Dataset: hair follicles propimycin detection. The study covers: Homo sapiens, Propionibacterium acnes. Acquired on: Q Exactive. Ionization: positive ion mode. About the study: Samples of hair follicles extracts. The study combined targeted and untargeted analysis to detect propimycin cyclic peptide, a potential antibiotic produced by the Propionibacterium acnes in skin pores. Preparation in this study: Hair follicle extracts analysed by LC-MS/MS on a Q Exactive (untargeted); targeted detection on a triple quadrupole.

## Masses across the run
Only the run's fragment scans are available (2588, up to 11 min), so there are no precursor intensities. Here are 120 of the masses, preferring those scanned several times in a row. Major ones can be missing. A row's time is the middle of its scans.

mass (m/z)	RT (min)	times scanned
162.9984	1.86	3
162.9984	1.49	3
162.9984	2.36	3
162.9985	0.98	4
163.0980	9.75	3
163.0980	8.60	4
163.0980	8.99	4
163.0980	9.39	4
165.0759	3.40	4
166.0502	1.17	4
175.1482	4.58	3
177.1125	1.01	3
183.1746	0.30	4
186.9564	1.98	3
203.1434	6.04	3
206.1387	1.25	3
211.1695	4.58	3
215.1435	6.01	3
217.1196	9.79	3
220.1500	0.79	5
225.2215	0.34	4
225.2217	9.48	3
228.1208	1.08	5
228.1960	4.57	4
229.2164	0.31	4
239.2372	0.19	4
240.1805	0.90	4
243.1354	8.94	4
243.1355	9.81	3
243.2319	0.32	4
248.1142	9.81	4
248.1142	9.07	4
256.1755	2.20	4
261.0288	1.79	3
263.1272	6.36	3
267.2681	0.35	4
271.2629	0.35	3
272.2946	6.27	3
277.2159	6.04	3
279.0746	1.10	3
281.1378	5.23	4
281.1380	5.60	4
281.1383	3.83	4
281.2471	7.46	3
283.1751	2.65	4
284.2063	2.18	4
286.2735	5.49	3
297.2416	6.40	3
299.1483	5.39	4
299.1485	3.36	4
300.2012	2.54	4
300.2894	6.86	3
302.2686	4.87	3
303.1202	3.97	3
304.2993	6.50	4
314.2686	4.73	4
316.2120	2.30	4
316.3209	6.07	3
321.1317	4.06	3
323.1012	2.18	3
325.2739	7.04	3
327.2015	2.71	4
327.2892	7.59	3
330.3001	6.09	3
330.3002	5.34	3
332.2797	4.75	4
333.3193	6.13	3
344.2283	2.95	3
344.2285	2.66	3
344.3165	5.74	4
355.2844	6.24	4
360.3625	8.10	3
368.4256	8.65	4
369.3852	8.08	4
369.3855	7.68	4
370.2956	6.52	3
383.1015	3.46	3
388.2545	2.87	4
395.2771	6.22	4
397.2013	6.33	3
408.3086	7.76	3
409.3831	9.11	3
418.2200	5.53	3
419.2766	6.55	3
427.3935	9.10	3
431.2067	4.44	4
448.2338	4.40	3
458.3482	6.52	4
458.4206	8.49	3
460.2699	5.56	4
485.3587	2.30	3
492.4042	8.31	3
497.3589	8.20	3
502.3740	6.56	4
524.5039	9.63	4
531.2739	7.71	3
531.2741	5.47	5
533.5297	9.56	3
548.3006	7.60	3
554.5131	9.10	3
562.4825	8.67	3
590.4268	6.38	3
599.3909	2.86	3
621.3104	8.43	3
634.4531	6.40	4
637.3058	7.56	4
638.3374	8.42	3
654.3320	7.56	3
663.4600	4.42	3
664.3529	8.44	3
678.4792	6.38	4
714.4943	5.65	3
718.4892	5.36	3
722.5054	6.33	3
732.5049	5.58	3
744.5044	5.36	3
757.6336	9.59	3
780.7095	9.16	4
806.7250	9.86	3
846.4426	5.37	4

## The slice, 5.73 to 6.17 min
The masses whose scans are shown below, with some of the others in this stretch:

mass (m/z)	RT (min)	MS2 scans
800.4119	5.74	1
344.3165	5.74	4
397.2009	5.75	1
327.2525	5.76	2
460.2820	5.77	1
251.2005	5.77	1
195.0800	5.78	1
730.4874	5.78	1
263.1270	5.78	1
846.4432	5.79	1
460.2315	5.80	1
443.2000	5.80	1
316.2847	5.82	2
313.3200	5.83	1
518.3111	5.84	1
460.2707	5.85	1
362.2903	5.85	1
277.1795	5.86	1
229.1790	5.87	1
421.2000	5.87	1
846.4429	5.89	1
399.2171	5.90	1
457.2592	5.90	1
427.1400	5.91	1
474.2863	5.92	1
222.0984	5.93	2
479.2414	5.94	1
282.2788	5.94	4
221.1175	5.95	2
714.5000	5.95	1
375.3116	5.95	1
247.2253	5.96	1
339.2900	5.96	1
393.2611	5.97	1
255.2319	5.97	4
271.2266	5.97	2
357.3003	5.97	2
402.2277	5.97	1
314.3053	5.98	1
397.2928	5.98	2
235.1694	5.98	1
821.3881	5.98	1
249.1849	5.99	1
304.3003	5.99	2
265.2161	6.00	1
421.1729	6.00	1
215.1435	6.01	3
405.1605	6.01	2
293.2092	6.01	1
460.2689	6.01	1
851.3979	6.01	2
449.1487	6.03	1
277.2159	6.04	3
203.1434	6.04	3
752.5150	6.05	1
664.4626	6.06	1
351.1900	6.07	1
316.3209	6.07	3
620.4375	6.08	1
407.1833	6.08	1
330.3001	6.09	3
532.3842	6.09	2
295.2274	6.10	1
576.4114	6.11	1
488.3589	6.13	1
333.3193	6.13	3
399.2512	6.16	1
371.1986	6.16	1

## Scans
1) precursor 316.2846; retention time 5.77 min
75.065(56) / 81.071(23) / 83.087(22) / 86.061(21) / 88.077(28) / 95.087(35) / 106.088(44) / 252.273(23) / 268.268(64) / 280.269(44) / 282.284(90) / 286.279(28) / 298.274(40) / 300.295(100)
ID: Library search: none. No confident formula. Neutral losses: H2O to 298.274.

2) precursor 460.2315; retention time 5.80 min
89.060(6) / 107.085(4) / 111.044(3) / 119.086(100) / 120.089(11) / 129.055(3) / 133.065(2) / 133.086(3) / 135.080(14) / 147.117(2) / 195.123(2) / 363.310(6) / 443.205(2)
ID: Tentative composition C25H34NO7+.
Peaks:
119.086 C9H11+
135.080 C9H11O+

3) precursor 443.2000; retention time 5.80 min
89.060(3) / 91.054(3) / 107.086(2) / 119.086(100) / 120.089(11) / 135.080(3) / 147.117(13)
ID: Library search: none. Tentative formulas, best first: C24H31N2O4S+ 0.56. If right, neutral C24H30N2O4S, [M+H]+. If C24H31N2O4S+: assigned ions: 147.117 C11H15+, 119.086 C9H11+.

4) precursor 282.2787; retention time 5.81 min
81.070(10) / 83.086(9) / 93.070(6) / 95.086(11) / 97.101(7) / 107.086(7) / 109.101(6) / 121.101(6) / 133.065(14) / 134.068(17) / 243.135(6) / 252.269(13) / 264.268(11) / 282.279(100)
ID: Tentative composition C18H36NO+.
Peaks:
81.070 C6H9+
83.086 C6H11+
93.070 C7H9+
95.086 C7H11+
97.101 C7H13+
107.086 C8H11+
109.101 C8H13+
252.269 C17H34N+ (CH2O lost)
264.268 C18H34N+ (H2O lost)
282.279 C18H36NO+ precursor

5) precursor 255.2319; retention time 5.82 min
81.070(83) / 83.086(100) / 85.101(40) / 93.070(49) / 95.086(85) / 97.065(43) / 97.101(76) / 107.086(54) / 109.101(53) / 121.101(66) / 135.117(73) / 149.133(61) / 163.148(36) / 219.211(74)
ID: Ion formula C16H31O2+; adduct and structure open. Class: Fatty Acyls.
Peaks:
81.070 C6H9+
83.086 C6H11+
85.101 C6H13+
93.070 C7H9+
95.086 C7H11+
97.065 C6H9O+
97.101 C7H13+
107.086 C8H11+
109.101 C8H13+
219.211 C16H27+ (2 H2O lost)

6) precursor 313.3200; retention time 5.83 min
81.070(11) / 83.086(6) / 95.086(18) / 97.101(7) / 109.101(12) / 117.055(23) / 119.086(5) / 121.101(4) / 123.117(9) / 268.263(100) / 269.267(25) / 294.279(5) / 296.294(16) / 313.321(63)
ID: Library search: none. Tentative formulas, best first: C19H41N2O+ 0.56. If right, neutral C19H40N2O, [M+H]+. If C19H41N2O+: assigned ions: 296.294 C19H38NO+, 268.263 C17H34NO+, 119.086 C9H11+, 109.101 C8H13+, 97.101 C7H13+, 95.086 C7H11+, 83.086 C6H11+, 81.070 C6H9+. Neutral losses: NH3 to 296.294, C2H7N to 268.263.

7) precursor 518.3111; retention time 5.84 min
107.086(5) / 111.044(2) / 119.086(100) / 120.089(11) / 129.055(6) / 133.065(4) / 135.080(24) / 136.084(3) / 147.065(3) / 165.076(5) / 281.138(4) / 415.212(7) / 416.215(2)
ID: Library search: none. No confident formula. Fragments with one fitting formula: 135.080 C9H11O+, 129.055 C6H9O3+, 119.086 C9H11+.

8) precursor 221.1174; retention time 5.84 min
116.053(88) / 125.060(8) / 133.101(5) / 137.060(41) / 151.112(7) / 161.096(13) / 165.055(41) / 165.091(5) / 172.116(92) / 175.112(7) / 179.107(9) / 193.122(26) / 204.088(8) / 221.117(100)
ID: C13H17O3+; most likely C13H16O3 as [M+H]+. No structure assigned.

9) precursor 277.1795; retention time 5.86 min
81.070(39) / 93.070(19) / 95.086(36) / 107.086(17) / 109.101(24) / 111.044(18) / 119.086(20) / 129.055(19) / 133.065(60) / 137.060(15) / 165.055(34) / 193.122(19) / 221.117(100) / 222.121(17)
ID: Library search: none. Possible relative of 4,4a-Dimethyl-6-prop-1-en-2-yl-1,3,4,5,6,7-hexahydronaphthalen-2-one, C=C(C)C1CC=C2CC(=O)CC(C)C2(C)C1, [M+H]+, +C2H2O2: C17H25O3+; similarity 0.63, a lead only. Tentative formulas, best first: C17H25O3+ 0.79. If C17H25O3+: assigned ions: 221.117 C13H17O3+, 193.122 C12H17O2+, 165.055 C9H9O3+, 137.060 C8H9O2+, 133.065 C9H9O+, 129.055 C6H9O3+, 119.086 C9H11+, 111.044 C6H7O2+, 109.101 C8H13+, 107.086 C8H11+, 95.086 C7H11+, 93.070 C7H9+, 81.070 C6H9+. Neutral losses: C4H8 to 221.117.

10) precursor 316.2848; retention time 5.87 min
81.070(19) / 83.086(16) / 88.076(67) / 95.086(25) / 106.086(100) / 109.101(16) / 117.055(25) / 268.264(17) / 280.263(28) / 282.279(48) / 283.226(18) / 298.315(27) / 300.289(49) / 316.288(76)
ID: Ion formula C18H38NO3+; adduct and structure open.
Peaks:
81.070 C6H9+
83.086 C6H11+
88.076 C4H10NO+
95.086 C7H11+
106.086 C4H12NO2+
109.101 C8H13+
117.055 C5H9O3+
268.264 C17H34NO+ (CH4O2 lost)
280.263 C18H34NO+ (2 H2O lost)
316.288 C18H38NO3+ precursor

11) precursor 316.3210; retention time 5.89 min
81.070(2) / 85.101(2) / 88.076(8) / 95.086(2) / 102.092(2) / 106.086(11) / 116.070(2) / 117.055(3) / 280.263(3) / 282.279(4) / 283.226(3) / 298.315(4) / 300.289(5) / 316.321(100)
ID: Ion formula C19H42NO2+; adduct and structure open.
Peaks:
81.070 C6H9+
85.101 C6H13+
95.086 C7H11+
282.279 C18H36NO+
300.289 C18H38NO2+ (CH4 lost)
316.321 C19H42NO2+ precursor

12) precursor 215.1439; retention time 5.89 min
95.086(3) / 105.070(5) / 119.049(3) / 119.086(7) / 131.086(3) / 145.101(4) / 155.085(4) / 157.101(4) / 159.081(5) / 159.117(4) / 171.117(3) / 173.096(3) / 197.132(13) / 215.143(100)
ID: Ion formula C15H19O+; adduct and structure open. Class: Prenol lipids.
Peaks:
95.086 C7H11+
105.070 C8H9+
119.049 C8H7O+ (C7H12 lost)
119.086 C9H11+ (C6H8O lost)
131.086 C10H11+ (C5H8O lost)
145.101 C11H13+ (C4H6O lost)
155.085 C12H11+ (C3H8O lost)
157.101 C12H13+ (C3H6O lost)
159.081 C11H11O+ (C4H8 lost)
159.117 C12H15+ (C3H4O lost)
171.117 C13H15+ (C2H4O lost)
173.096 C12H13O+ (C3H6 lost)
197.132 C15H17+ (H2O lost)
215.143 C15H19O+ precursor

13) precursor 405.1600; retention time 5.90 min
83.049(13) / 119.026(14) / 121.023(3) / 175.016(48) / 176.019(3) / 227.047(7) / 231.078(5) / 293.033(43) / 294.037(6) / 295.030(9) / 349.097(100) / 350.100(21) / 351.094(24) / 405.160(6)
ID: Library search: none. No confident formula. Neutral losses: C4H8 to 349.097. Fragments with one fitting formula: 83.049 C5H7O+.

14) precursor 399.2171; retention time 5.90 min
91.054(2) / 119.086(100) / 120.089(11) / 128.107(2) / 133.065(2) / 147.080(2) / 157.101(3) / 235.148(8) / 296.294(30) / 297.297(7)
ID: Tentative composition C24H31O5+.
Peaks:
119.086 C9H11+
235.148 C18H19+

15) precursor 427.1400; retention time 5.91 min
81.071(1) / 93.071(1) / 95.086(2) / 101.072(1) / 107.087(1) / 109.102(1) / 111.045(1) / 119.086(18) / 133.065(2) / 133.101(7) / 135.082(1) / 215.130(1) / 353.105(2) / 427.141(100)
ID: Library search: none. No confident formula. Fragments with one fitting formula: 133.101 C10H13+, 119.086 C9H11+.

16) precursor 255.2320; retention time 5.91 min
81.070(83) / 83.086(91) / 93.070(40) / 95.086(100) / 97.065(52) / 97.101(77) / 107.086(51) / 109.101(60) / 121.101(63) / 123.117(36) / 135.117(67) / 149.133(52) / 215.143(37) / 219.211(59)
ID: Ion formula C16H31O2+; adduct and structure open. Class: Fatty Acyls.
Peaks:
81.070 C6H9+
83.086 C6H11+
93.070 C7H9+
95.086 C7H11+
97.065 C6H9O+
97.101 C7H13+
107.086 C8H11+
109.101 C8H13+
219.211 C16H27+ (2 H2O lost)

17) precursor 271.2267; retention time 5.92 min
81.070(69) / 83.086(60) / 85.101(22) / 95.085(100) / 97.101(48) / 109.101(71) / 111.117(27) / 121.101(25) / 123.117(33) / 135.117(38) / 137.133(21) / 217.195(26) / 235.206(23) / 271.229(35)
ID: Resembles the [M+H]+ spectrum of 12-Hydroxy lauric acid (O=C(O)CCCCCCCCCCCO, m/z 217.1798); the precursor differs by +C4H6. So [M+H]+ of C16H30O3. The scaffold is a hypothesis.
Peaks:
81.070 C6H9+
83.086 C6H11+
85.101 C6H13+
95.085 C7H11+
97.101 C7H13+
109.101 C8H13+
111.117 C8H15+
137.133 C10H17+
217.195 C16H25+ (3 H2O lost)
235.206 C16H27O+ (2 H2O lost)
271.229 C16H31O3+ precursor

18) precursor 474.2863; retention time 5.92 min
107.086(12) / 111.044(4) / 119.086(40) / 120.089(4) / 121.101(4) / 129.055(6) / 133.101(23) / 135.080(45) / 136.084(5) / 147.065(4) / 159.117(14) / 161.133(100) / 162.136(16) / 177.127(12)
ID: C27H40NO6+; most likely C27H36O6 as [M+NH4]+. No structure assigned.
Peaks:
107.086 C8H11+
119.086 C9H11+
129.055 C6H9O3+
133.101 C10H13+
135.080 C9H11O+
159.117 C12H15+
161.133 C12H17+
177.127 C12H17O+

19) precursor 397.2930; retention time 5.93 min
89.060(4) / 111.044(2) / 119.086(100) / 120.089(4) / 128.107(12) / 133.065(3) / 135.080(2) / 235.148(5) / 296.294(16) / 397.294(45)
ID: Likely the lipid MG 18:0;O (C21H42O5, [M+Na]+). Another ion of the same compound would help confirm this.
Peaks:
119.086 C9H11+
397.294 C21H42NaO5+ precursor

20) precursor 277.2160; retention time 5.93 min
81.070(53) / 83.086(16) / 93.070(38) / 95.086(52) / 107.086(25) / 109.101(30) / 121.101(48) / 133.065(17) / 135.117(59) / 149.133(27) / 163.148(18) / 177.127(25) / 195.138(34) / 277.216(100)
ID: Ion formula C18H29O2+; adduct and structure open.
Peaks:
81.070 C6H9+
83.086 C6H11+
93.070 C7H9+
95.086 C7H11+
107.086 C8H11+
109.101 C8H13+
133.065 C9H9O+
149.133 C11H17+
163.148 C12H19+
177.127 C12H17O+
195.138 C12H19O2+ (C6H10 lost)
277.216 C18H29O2+ precursor

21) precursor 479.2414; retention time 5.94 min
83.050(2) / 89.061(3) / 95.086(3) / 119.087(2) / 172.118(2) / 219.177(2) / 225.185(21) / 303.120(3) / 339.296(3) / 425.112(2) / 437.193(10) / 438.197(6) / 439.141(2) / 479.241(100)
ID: Appears at about the same time as scan 18, and the two masses fit one molecule, C27H36O6, as [M+NH4]+ there and [M+Na]+ here. The ion is then C27H36NaO6+.
Peaks:
83.050 C5H7O+
95.086 C7H11+
225.185 C14H25O2+
303.120 C15H20NaO5+
437.193 C24H30NaO6+ (C3H6 lost)
479.241 C27H36NaO6+ precursor

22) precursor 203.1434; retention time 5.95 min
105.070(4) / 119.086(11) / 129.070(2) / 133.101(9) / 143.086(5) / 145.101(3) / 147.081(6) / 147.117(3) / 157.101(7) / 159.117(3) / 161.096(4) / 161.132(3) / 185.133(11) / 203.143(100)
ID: Ion formula C14H19O+; adduct and structure open.
Peaks:
105.070 C8H9+ (C6H10O lost)
119.086 C9H11+ (C5H8O lost)
129.070 C10H9+ (C4H10O lost)
133.101 C10H13+ (C4H6O lost)
143.086 C11H11+ (C3H8O lost)
145.101 C11H13+ (C3H6O lost)
147.081 C10H11O+ (C4H8 lost)
147.117 C11H15+ (C3H4O lost)
157.101 C12H13+ (C2H6O lost)
159.117 C12H15+ (C2H4O lost)
161.096 C11H13O+ (C3H6 lost)
161.132 C12H17+ (C2H2O lost)
185.133 C14H17+ (H2O lost)
203.143 C14H19O+ precursor

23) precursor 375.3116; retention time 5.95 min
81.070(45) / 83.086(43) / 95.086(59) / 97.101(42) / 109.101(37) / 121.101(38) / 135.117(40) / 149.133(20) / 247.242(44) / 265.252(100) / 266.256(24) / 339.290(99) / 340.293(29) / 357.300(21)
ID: Comes out with scan 19, and the two masses fit one molecule, C21H42O5, as [M+Na]+ there and [M+H]+ here. Likely the lipid MG 18:0;O (C21H42O5, [M+H]+).
Peaks:
81.070 C6H9+
83.086 C6H11+
95.086 C7H11+
97.101 C7H13+
109.101 C8H13+
149.133 C11H17+
247.242 C18H31+
265.252 C18H33O+
339.290 C21H39O3+ (2 H2O lost)
357.300 C21H41O4+ (H2O lost)

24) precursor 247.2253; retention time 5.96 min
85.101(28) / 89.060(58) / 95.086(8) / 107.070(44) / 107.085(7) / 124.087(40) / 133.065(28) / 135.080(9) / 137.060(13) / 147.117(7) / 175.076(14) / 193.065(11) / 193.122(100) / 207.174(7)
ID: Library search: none. No confident formula. Fragments with one fitting formula: 107.070 C4H11O3+, 89.060 C4H9O2+, 85.101 C6H13+. Possible markers: 89.060 (polyethylene glycol unit).

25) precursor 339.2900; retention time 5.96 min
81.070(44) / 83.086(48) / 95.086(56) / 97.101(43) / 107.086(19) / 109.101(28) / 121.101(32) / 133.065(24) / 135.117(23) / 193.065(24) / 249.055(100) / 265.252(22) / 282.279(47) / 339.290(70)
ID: Ion formula C21H39O3+; adduct and structure open. Possibly formed in the source.
Peaks:
81.070 C6H9+
83.086 C6H11+
95.086 C7H11+
97.101 C7H13+
107.086 C8H11+
109.101 C8H13+
133.065 C9H9O+
265.252 C18H33O+ (C3H6O2 lost)
339.290 C21H39O3+ precursor

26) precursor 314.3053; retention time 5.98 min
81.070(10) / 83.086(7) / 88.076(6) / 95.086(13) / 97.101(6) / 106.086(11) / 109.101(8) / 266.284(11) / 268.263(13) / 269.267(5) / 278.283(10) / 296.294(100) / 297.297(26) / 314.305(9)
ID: Ion formula C19H40NO2+; adduct and structure open.
Peaks:
81.070 C6H9+
83.086 C6H11+
88.076 C4H10NO+
95.086 C7H11+
97.101 C7H13+
106.086 C4H12NO2+
109.101 C8H13+
266.284 C18H36N+ (CH4O2 lost)
268.263 C17H34NO+ (C2H6O lost)
278.283 C19H36N+ (2 H2O lost)
296.294 C19H38NO+ (H2O lost)
314.305 C19H40NO2+ precursor

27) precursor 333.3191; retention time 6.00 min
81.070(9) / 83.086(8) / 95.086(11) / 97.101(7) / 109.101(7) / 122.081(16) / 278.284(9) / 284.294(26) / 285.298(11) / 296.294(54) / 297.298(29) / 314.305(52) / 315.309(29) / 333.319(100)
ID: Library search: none. No confident formula. Neutral losses: H2O to 315.309, 2 H2O to 297.298. Fragments with one fitting formula: 122.081 C4H12NO3+, 109.101 C8H13+, 97.101 C7H13+, 95.086 C7H11+, 83.086 C6H11+, 81.070 C6H9+.

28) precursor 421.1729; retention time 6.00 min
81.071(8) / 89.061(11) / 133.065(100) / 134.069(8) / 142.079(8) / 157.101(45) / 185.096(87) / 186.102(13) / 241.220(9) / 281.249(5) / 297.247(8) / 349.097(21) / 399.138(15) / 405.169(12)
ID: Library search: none. No confident formula. Fragments with one fitting formula: 157.101 C12H13+, 81.071 C6H9+.

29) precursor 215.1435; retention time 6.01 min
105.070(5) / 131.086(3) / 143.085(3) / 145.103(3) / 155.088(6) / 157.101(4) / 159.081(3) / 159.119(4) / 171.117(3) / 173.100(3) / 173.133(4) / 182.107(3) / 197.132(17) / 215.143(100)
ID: Ion formula C15H19O+; adduct and structure open. Possibly formed in the source.
Peaks:
105.070 C8H9+
131.086 C10H11+ (C5H8O lost)
143.085 C11H11+ (C4H8O lost)
157.101 C12H13+ (C3H6O lost)
159.081 C11H11O+ (C4H8 lost)
171.117 C13H15+ (C2H4O lost)
173.133 C13H17+ (C2H2O lost)
197.132 C15H17+ (H2O lost)
215.143 C15H19O+ precursor

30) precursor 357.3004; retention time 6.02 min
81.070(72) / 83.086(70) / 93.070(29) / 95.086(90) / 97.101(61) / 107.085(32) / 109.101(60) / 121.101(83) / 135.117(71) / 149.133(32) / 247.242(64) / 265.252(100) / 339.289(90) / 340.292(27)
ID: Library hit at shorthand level: MG 18:1 | C21H40O4 | [M+H]+. Compound class: monoacylglycerol.
Peaks:
81.070 C6H9+
83.086 C6H11+
93.070 C7H9+
95.086 C7H11+
97.101 C7H13+
107.085 C8H11+
109.101 C8H13+
149.133 C11H17+
247.242 C18H31+
265.252 C18H33O+ (C3H8O3 lost)
339.289 C21H39O3+ (H2O lost)

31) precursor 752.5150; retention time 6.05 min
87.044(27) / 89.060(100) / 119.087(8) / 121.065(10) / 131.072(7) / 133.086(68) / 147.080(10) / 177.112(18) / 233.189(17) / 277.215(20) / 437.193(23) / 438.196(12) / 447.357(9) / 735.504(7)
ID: [M+NH4]+ of C38H70O13; best candidate, uncertain: CC(C)(C)CC(C)(C)c1ccc(OCCOCCOCCOCCOCCOCCOCCOCCOCCOCCOCCOCCO)cc1.
Chance of each structure for C38H70O13 [M+NH4]+:
0.57 CC(C)(C)CC(C)(C)c1ccc(OCCOCCOCCOCCOCCOCCOCCOCCOCCOCCOCCOCCO)cc1
0.08 CCCCCCCCc1ccc(OCCOCCOCCOCCOCCOCCOCCOCCOCCOCCOCCOCCO)cc1
0.35 none of these
Peaks:
87.044 C4H7O2+
89.060 C4H9O2+
121.065 C8H9O+
133.086 C6H13O3+
147.080 C10H11O+
177.112 C8H17O4+
233.189 C16H25O+
277.215 C18H29O2+
438.196 C18H32NO11+

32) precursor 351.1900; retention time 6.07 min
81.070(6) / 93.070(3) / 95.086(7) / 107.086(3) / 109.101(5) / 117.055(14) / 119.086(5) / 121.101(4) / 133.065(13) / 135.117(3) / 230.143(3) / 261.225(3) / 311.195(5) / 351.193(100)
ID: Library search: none. No confident formula. Fragments with one fitting formula: 119.086 C9H11+, 117.055 C5H9O3+, 109.101 C8H13+, 107.086 C8H11+, 95.086 C7H11+, 93.070 C7H9+, 81.070 C6H9+.

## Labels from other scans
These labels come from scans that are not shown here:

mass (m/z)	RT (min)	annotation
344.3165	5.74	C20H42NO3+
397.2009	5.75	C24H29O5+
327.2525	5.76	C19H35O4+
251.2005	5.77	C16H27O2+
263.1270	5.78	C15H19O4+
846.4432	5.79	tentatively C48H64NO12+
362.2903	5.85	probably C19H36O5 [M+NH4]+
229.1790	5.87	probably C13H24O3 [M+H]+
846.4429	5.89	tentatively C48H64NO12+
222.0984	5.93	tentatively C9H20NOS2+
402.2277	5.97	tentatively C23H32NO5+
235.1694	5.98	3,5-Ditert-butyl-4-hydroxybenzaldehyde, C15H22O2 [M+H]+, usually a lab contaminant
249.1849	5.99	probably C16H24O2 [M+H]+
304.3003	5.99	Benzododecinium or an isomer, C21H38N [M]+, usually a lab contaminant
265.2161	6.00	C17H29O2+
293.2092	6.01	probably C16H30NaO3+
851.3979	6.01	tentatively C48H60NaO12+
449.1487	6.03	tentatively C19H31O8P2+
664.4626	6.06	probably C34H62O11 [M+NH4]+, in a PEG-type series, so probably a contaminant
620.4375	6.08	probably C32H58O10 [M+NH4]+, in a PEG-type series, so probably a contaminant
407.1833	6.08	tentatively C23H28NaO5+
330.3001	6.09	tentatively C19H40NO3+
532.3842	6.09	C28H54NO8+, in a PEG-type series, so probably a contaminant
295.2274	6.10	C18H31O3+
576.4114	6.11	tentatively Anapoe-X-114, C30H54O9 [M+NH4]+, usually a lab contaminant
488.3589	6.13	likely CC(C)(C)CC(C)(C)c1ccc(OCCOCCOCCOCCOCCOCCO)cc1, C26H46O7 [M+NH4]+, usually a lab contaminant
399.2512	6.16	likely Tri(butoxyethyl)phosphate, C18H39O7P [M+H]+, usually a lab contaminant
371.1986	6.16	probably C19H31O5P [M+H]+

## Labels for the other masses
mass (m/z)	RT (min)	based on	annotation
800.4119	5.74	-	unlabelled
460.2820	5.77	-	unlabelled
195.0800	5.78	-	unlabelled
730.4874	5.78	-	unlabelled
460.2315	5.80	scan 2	tentatively C25H34NO7+
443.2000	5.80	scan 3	unlabelled
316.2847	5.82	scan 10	C18H38NO3+
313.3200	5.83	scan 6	unlabelled
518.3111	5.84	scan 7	unlabelled
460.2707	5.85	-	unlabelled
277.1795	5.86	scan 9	unlabelled
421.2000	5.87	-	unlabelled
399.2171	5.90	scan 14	tentatively C24H31O5+
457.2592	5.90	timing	probably [M+H]+ of the molecule that gives 474.2863 (C27H36O6)
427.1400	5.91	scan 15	unlabelled
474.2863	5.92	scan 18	probably C27H36O6 [M+NH4]+
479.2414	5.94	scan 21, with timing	probably [M+Na]+ of the molecule that gives 474.2863 (C27H36O6)
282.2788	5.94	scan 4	tentatively C18H36NO+
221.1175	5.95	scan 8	probably C13H16O3 [M+H]+
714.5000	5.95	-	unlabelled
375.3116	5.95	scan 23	likely MG 18:0;O, C21H42O5 [M+H]+
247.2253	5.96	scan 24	unlabelled
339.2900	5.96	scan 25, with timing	probably [M+H-H2O]+ of the molecule that gives 357.3003 (putatively MG 18:1)
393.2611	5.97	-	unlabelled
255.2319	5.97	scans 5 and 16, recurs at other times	C16H31O2+ (perhaps background, or a peak's tail)
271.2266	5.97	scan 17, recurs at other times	probably C16H30O3 [M+H]+ (perhaps background, or a peak's tail)
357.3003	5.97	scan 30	putatively MG 18:1, C21H40O4 [M+H]+
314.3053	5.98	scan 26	C19H40NO2+
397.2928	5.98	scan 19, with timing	probably [M+Na]+ of the molecule that gives 375.3116 (likely MG 18:0;O)
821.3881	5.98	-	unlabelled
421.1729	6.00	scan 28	unlabelled
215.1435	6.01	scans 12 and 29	C15H19O+
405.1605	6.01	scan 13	unlabelled
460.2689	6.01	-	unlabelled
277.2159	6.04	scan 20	C18H29O2+
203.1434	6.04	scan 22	C14H19O+
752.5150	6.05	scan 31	tentatively CC(C)(C)CC(C)(C)c1ccc(OCCOCCOCCOCCOCCOCCOCCOCCOCCOCCOCCOCCO)cc1, C38H70O13 [M+NH4]+, usually a lab contaminant
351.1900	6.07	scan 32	unlabelled
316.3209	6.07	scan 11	C19H42NO2+
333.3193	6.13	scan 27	unlabelled

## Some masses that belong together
- At 5.92 min, 3 masses probably come from one molecule, C27H36O6: 474.2863 [M+NH4]+, 457.2592 [M+H]+ and 479.2414 [M+Na]+.
- At 5.95 min, 2 masses probably come from one molecule, likely MG 18:0;O (C21H42O5): 375.3116 [M+H]+ and 397.2928 [M+Na]+.
- At 5.97 min, 2 masses probably come from one molecule, putatively MG 18:1 (C21H40O4): 357.3003 [M+H]+ and 339.2900 [M+H-H2O]+.